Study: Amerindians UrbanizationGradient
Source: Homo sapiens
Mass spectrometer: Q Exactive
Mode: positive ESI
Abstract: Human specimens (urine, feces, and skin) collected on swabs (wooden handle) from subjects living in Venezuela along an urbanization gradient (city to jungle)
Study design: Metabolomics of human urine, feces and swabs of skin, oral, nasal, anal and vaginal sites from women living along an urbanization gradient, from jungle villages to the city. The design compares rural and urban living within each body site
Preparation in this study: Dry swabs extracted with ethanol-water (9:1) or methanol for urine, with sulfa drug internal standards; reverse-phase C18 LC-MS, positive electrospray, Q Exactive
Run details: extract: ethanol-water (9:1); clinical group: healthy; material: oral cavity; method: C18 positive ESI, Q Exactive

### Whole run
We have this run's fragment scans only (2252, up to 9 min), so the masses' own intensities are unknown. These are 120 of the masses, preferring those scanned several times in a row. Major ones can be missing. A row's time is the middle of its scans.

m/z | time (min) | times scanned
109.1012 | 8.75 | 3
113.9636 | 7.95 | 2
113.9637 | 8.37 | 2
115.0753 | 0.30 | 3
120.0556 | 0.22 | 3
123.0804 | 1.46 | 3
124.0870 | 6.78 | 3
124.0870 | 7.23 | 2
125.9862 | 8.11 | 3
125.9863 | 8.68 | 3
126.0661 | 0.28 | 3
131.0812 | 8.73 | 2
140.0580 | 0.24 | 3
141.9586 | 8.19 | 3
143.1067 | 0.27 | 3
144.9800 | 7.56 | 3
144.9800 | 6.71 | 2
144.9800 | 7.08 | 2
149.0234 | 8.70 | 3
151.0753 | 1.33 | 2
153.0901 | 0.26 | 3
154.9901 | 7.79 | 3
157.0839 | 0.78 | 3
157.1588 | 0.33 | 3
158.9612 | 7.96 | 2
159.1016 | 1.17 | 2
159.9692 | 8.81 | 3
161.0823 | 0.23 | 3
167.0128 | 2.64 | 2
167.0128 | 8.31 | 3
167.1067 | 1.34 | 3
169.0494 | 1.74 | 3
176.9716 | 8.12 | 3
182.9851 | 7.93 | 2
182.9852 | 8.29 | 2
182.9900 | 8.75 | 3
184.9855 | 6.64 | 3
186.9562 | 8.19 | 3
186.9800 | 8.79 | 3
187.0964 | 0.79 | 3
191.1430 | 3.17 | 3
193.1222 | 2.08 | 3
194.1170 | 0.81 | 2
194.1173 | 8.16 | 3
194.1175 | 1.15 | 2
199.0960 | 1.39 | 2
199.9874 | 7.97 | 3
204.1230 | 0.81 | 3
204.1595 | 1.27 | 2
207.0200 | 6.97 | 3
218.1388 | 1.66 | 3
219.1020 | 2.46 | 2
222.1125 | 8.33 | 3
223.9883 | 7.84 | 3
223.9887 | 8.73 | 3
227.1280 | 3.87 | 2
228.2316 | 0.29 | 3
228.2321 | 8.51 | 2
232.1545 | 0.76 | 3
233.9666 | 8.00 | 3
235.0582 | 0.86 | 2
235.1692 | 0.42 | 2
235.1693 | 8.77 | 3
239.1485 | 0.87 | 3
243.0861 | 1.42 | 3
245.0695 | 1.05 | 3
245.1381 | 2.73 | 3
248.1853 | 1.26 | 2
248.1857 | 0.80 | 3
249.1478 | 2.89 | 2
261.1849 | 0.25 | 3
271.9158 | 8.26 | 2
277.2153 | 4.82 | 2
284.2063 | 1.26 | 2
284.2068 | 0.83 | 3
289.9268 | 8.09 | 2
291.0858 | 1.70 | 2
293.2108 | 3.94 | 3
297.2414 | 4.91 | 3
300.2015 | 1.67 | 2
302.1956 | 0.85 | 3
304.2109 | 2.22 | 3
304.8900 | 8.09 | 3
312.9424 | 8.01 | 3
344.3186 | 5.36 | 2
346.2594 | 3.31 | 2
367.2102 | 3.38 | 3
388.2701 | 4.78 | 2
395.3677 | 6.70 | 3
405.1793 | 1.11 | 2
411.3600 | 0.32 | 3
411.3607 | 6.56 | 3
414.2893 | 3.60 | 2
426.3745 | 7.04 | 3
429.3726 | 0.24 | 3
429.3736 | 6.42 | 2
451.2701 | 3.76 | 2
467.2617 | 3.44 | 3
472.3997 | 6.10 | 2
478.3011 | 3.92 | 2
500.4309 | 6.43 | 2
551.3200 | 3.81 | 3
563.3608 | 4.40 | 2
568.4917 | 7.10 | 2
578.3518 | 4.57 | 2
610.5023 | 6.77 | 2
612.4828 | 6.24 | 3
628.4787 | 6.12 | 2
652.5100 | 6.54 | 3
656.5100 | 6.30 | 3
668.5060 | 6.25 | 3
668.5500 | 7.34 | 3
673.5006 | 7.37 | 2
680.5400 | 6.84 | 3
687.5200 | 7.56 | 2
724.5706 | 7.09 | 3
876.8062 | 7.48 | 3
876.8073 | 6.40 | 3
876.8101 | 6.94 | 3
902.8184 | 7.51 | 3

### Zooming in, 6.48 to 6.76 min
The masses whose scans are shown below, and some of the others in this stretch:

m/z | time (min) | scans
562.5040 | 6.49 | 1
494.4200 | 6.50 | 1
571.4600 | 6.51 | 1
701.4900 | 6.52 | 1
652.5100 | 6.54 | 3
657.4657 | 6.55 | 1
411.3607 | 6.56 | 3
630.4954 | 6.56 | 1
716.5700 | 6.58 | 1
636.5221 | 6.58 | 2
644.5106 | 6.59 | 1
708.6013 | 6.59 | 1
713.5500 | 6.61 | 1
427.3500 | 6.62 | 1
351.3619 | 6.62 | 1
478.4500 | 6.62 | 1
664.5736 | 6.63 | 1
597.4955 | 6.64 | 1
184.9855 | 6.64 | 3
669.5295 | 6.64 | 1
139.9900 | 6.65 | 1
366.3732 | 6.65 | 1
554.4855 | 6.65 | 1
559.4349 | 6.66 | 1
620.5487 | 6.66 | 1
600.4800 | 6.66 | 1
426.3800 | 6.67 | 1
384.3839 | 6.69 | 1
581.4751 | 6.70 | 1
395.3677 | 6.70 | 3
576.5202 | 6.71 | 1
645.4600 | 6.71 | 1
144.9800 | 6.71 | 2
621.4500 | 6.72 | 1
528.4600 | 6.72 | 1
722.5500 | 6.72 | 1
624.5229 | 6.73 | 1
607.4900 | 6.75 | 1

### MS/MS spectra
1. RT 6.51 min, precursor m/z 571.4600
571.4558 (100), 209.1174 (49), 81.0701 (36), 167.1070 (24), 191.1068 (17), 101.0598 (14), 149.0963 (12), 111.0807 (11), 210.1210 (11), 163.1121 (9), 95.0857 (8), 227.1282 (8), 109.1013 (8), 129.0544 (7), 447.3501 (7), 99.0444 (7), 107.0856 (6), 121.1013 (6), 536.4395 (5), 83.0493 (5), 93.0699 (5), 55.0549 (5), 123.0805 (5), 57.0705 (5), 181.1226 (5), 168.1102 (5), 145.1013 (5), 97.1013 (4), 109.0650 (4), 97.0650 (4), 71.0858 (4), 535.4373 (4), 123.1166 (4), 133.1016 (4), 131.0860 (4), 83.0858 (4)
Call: By mass alone: 145.1013 C11H13+, 131.0860 C10H11+, 123.1166 C9H15+, 109.1013 C8H13+, 107.0856 C8H11+, 99.0444 C5H7O2+, 97.1013 C7H13+, 95.0857 C7H11+, 93.0699 C7H9+, 83.0858 C6H11+, 81.0701 C6H9+, 71.0858 C5H11+, 57.0705 C4H9+, 55.0549 C4H7+. Tentative formulas, best first: C33H63O7+ 0.14; C32H64N2O4P+ 0.08.

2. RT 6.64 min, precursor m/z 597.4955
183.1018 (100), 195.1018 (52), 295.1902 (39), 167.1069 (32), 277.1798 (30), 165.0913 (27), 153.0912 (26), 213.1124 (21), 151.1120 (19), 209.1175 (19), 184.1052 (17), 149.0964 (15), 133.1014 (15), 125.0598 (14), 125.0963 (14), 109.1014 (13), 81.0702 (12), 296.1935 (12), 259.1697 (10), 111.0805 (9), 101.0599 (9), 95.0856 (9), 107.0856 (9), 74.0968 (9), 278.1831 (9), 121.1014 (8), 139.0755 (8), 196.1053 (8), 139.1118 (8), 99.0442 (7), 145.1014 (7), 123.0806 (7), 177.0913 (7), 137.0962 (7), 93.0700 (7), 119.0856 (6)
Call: By mass alone: 145.1014 C11H13+, 119.0856 C9H11+, 109.1014 C8H13+, 107.0856 C8H11+, 95.0856 C7H11+, 93.0700 C7H9+, 81.0702 C6H9+, 74.0968 C4H12N+.

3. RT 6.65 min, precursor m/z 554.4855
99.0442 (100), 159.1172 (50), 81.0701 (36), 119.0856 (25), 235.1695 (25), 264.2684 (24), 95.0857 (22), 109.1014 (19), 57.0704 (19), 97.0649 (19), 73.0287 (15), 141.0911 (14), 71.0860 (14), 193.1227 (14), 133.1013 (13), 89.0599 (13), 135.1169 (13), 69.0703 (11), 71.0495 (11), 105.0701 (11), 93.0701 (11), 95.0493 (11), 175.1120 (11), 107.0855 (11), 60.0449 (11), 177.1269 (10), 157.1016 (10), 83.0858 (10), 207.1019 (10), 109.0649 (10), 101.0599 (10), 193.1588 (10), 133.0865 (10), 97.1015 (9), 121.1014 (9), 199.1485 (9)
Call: By mass alone: 159.1172 C12H15+, 157.1016 C12H13+, 119.0856 C9H11+, 109.1014 C8H13+, 107.0855 C8H11+, 105.0701 C8H9+, 97.1015 C7H13+, 95.0857 C7H11+, 93.0701 C7H9+, 89.0599 C4H9O2+, 83.0858 C6H11+, 81.0701 C6H9+, 73.0287 C3H5O2+, 71.0860 C5H11+, 71.0495 C4H7O+, 69.0703 C5H9+, 60.0449 C2H6NO+, 57.0704 C4H9+.

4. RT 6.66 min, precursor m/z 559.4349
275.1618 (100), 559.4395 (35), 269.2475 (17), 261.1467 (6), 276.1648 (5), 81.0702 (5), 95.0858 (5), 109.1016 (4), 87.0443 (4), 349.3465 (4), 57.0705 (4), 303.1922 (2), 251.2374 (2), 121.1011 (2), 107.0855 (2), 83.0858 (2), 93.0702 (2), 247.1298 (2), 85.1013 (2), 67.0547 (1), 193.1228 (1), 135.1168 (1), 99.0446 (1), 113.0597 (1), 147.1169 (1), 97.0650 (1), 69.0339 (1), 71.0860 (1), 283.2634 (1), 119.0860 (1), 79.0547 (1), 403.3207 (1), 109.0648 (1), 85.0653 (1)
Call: Tentative composition C33H60NaO5+. A better scan would help confirm this.
Peak assignments: m/z 559.4395 precursor; m/z 275.1618 C15H24NaO3+; m/z 269.2475 C17H33O2+; m/z 261.1467 C14H22NaO3+; m/z 109.1016 C8H13+; m/z 95.0858 C7H11+; m/z 87.0443 C4H7O2+; m/z 81.0702 C6H9+

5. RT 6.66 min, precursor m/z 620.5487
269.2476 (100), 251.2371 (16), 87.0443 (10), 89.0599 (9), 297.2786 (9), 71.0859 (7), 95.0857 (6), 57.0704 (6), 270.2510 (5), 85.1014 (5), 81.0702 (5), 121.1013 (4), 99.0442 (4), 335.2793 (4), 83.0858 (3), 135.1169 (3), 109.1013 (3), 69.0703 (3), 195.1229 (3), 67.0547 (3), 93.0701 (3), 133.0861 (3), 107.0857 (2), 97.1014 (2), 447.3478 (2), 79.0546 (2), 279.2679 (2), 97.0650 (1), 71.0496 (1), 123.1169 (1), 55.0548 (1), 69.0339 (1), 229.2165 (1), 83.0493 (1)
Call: By mass alone: 95.0857 C7H11+, 89.0599 C4H9O2+, 87.0443 C4H7O2+, 71.0859 C5H11+, 57.0704 C4H9+.

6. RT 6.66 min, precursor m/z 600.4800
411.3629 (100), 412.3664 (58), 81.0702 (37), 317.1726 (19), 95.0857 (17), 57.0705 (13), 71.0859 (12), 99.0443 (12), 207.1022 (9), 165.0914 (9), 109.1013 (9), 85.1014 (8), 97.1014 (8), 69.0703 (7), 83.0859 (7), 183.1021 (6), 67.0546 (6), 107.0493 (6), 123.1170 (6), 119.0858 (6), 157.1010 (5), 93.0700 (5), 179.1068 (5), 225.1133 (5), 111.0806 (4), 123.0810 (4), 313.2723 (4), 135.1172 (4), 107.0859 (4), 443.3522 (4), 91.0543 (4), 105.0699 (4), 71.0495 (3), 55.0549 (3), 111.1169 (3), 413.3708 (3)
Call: Tentative composition C34H66NO7+. A better scan would help confirm this.

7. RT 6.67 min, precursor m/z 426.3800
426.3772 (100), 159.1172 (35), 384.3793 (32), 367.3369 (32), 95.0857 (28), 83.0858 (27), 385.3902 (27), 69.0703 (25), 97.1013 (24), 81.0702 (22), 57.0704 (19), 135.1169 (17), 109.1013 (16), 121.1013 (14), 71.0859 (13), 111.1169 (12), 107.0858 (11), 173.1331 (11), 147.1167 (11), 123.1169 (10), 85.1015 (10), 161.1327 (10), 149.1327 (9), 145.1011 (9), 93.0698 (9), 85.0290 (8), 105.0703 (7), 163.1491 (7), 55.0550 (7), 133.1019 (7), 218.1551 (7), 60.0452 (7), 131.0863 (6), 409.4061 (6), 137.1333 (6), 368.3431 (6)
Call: By mass alone: 173.1331 C13H17+, 163.1491 C12H19+, 161.1327 C12H17+, 159.1172 C12H15+, 149.1327 C11H17+, 147.1167 C11H15+, 145.1011 C11H13+, 137.1333 C10H17+, 131.0863 C10H11+, 123.1169 C9H15+, 111.1169 C8H15+, 109.1013 C8H13+, 107.0858 C8H11+, 105.0703 C8H9+, 97.1013 C7H13+, 95.0857 C7H11+, 93.0698 C7H9+, 85.1015 C6H13+, 85.0290 C4H5O2+, 83.0858 C6H11+, 81.0702 C6H9+, 71.0859 C5H11+, 69.0703 C5H9+, 60.0452 C2H6NO+, 57.0704 C4H9+, 55.0550 C4H7+.

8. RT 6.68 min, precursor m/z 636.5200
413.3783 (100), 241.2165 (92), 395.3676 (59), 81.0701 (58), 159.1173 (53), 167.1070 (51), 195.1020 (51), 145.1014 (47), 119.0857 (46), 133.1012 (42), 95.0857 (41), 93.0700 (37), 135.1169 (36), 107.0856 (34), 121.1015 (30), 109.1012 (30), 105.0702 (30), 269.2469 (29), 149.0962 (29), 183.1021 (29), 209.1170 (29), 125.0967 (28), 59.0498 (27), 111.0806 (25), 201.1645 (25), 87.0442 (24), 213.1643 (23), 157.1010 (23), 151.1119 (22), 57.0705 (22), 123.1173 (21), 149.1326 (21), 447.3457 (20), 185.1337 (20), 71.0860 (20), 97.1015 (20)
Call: Tentative composition C38H70NO6+. A better scan would help confirm this.
Peak assignments: m/z 447.3457 C28H47O4+; m/z 413.3783 C29H49O+; m/z 269.2469 C17H33O2+; m/z 241.2165 C15H29O2+; m/z 213.1643 C16H21+; m/z 209.1170 C12H17O3+; m/z 201.1645 C15H21+; m/z 195.1020 C11H15O3+; m/z 185.1337 C14H17+; m/z 183.1021 C10H15O3+; m/z 167.1070 C10H15O2+; m/z 159.1173 C12H15+; m/z 157.1010 C12H13+; m/z 151.1119 C10H15O+; m/z 149.1326 C11H17+; m/z 145.1014 C11H13+; m/z 123.1173 C9H15+; m/z 119.0857 C9H11+; m/z 111.0806 C7H11O+; m/z 109.1012 C8H13+; m/z 107.0856 C8H11+; m/z 105.0702 C8H9+; m/z 97.1015 C7H13+; m/z 95.0857 C7H11+; m/z 93.0700 C7H9+; m/z 87.0442 C4H7O2+; m/z 81.0701 C6H9+; m/z 71.0860 C5H11+; m/z 59.0498 C3H7O+; m/z 57.0705 C4H9+

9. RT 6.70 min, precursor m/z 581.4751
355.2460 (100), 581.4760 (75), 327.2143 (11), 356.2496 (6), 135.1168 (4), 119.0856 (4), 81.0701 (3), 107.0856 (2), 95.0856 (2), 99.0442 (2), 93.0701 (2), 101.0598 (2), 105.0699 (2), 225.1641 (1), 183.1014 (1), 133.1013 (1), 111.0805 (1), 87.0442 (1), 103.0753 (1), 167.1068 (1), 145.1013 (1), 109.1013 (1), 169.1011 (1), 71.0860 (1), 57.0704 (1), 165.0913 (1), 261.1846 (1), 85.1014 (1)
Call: Tentative formulas, best first: C33H66NaO6+ 0.10.

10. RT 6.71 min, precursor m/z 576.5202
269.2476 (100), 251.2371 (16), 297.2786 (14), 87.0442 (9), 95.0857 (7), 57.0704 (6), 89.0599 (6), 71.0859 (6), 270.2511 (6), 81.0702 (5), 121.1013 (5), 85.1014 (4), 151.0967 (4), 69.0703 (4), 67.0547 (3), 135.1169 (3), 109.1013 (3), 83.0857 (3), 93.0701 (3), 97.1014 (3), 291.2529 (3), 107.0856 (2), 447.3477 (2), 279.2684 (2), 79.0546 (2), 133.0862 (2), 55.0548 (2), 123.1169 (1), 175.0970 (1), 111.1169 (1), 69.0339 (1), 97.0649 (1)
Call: Tentative formulas, best first: C33H70NO6+ 0.76. Top candidate: [M+NH4]+ of C33H66O6. Assuming C33H70NO6+: fragments: 297.2786 C19H37O2+, 269.2476 C17H33O2+, 251.2371 C17H31O+, 151.0967 C6H15O4+, 95.0857 C7H11+, 87.0442 C4H7O2+, 85.1014 C6H13+, 81.0702 C6H9+, 71.0859 C5H11+, 57.0704 C4H9+.

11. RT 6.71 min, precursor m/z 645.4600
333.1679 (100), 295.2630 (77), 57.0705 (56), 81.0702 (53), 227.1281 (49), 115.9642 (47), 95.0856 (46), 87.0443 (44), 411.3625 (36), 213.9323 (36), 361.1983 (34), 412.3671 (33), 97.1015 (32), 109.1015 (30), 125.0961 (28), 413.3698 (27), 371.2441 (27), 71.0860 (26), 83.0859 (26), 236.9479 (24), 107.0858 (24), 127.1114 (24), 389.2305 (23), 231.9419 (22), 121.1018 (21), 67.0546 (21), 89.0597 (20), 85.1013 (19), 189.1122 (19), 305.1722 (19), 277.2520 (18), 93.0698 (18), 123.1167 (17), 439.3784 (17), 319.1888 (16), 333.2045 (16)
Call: By mass alone: 123.1167 C9H15+, 109.1015 C8H13+, 107.0858 C8H11+, 97.1015 C7H13+, 95.0856 C7H11+, 93.0698 C7H9+, 89.0597 C4H9O2+, 87.0443 C4H7O2+, 85.1013 C6H13+, 83.0859 C6H11+, 81.0702 C6H9+, 71.0860 C5H11+, 67.0546 C5H7+, 57.0705 C4H9+. Commonly read as 89.0597 (polyethylene glycol unit), though other structures fit.

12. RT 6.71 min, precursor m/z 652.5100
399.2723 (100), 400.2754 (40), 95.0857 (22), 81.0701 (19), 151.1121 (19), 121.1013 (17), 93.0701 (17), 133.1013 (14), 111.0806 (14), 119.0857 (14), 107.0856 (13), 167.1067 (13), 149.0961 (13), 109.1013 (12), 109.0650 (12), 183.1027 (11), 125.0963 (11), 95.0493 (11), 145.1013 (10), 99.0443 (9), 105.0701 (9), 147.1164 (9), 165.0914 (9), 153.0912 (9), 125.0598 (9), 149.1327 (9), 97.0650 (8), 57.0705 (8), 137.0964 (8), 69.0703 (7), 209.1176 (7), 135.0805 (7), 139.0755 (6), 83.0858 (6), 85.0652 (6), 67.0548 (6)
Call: Tentative composition C38H70NO7+. A better scan would help confirm this.
Peak assignments: m/z 399.2723 C22H39O6+; m/z 209.1176 C12H17O3+; m/z 183.1027 C10H15O3+; m/z 167.1067 C10H15O2+; m/z 165.0914 C10H13O2+; m/z 153.0912 C9H13O2+; m/z 151.1121 C10H15O+; m/z 149.1327 C11H17+; m/z 147.1164 C11H15+; m/z 145.1013 C11H13+; m/z 139.0755 C8H11O2+; m/z 137.0964 C9H13O+; m/z 125.0598 C7H9O2+; m/z 119.0857 C9H11+; m/z 111.0806 C7H11O+; m/z 109.1013 C8H13+; m/z 109.0650 C7H9O+; m/z 107.0856 C8H11+; m/z 105.0701 C8H9+; m/z 99.0443 C5H7O2+; m/z 97.0650 C6H9O+; m/z 95.0857 C7H11+; m/z 95.0493 C6H7O+; m/z 93.0701 C7H9+; m/z 85.0652 C5H9O+; m/z 83.0858 C6H11+; m/z 81.0701 C6H9+; m/z 69.0703 C5H9+; m/z 67.0548 C5H7+; m/z 57.0705 C4H9+

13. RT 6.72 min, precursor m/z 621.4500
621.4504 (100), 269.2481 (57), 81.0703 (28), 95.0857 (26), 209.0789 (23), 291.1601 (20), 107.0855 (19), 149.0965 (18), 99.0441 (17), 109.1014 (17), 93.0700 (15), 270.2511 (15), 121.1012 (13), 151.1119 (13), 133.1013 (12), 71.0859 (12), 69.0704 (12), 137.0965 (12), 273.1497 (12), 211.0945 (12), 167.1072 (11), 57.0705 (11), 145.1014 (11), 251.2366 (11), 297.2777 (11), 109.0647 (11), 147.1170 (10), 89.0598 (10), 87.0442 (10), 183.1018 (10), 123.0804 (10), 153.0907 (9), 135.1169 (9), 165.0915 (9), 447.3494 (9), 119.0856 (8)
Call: Tentative composition C38H62NaO5+. Another ion of the same compound would help confirm this.
Peak assignments: m/z 621.4504 precursor; m/z 447.3494 C28H47O4+; m/z 297.2777 C19H37O2+; m/z 291.1601 C17H23O4+; m/z 273.1497 C17H21O3+; m/z 269.2481 C17H33O2+; m/z 251.2366 C17H31O+; m/z 211.0945 C9H16NaO4+; m/z 209.0789 C9H14NaO4+; m/z 183.1018 C10H15O3+; m/z 167.1072 C10H15O2+; m/z 165.0915 C10H13O2+; m/z 153.0907 C9H13O2+; m/z 151.1119 C10H15O+; m/z 147.1170 C11H15+; m/z 145.1014 C11H13+; m/z 137.0965 C9H13O+; m/z 119.0856 C9H11+; m/z 109.1014 C8H13+; m/z 109.0647 C7H9O+; m/z 107.0855 C8H11+; m/z 99.0441 C5H7O2+; m/z 95.0857 C7H11+; m/z 93.0700 C7H9+; m/z 87.0442 C4H7O2+; m/z 81.0703 C6H9+; m/z 71.0859 C5H11+; m/z 69.0704 C5H9+; m/z 57.0705 C4H9+

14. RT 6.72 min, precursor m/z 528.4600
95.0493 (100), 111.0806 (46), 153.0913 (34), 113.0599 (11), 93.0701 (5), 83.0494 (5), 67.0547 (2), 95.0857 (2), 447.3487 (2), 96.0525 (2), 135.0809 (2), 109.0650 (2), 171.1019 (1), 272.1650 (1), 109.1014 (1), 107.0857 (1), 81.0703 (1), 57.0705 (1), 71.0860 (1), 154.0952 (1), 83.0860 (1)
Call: Tentative formulas, best first: C31H62NO5+ 0.59. Top candidate: [M+NH4]+ of C31H58O5. Assuming C31H62NO5+: assigned product ions: 153.0913 C9H13O2+, 113.0599 C6H9O2+, 111.0806 C7H11O+, 95.0493 C6H7O+, 93.0701 C7H9+, 83.0494 C5H7O+.

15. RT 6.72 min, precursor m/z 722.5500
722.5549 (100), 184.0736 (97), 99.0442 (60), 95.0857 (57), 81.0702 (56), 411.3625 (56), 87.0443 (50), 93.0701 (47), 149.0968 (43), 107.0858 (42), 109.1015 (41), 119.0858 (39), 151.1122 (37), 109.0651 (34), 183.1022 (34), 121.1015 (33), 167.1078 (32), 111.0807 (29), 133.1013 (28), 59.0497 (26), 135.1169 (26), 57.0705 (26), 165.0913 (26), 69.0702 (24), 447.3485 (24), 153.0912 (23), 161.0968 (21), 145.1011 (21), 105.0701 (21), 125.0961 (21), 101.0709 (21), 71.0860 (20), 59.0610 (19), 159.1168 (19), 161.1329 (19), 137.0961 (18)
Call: By mass alone: 167.1078 C10H15O2+, 161.1329 C12H17+, 159.1168 C12H15+, 151.1122 C10H15O+, 145.1011 C11H13+, 119.0858 C9H11+, 109.1015 C8H13+, 109.0651 C7H9O+, 107.0858 C8H11+, 105.0701 C8H9+, 101.0709 C4H9N2O+, 95.0857 C7H11+, 93.0701 C7H9+, 87.0443 C4H7O2+, 81.0702 C6H9+, 71.0860 C5H11+, 69.0702 C5H9+, 59.0610 C2H7N2+, 59.0497 C3H7O+, 57.0705 C4H9+. Tentative formulas, best first: C42H77NO6P+ 0.31.

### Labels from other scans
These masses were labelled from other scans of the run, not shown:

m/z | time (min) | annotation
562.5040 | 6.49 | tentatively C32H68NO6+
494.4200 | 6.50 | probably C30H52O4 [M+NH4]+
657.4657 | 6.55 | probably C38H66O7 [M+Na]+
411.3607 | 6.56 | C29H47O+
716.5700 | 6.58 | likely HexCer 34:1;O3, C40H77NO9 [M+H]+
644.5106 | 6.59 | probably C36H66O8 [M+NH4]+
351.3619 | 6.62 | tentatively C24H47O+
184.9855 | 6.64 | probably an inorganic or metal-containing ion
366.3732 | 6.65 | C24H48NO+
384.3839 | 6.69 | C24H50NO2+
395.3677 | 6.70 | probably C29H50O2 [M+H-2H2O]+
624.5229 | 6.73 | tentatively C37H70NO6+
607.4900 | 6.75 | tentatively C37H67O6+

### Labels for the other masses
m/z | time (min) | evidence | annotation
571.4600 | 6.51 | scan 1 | unlabelled
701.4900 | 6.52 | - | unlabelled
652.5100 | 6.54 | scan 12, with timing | probably [M+NH4]+ of the molecule that gives 657.4657 (C38H66O7)
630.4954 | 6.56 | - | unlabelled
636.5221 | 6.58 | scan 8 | tentatively C38H70NO6+
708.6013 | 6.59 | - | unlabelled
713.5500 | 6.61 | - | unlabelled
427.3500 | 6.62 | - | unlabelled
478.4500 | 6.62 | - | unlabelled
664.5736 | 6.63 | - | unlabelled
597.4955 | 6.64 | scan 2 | unlabelled
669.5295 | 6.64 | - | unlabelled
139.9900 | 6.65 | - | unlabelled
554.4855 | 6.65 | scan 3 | unlabelled
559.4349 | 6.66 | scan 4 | tentatively C33H60NaO5+
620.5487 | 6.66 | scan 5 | unlabelled
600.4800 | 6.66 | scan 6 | tentatively C34H66NO7+
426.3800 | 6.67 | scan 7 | unlabelled
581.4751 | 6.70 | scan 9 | unlabelled
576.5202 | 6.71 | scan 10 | unlabelled
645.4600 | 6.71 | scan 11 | unlabelled
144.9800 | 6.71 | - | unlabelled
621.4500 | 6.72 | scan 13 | tentatively C38H62NaO5+
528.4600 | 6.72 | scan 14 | unlabelled
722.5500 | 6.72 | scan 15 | unlabelled

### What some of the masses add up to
- At 6.55 min, 2 masses probably come from one molecule, C38H66O7: 657.4657 [M+Na]+ and 652.5100 [M+NH4]+.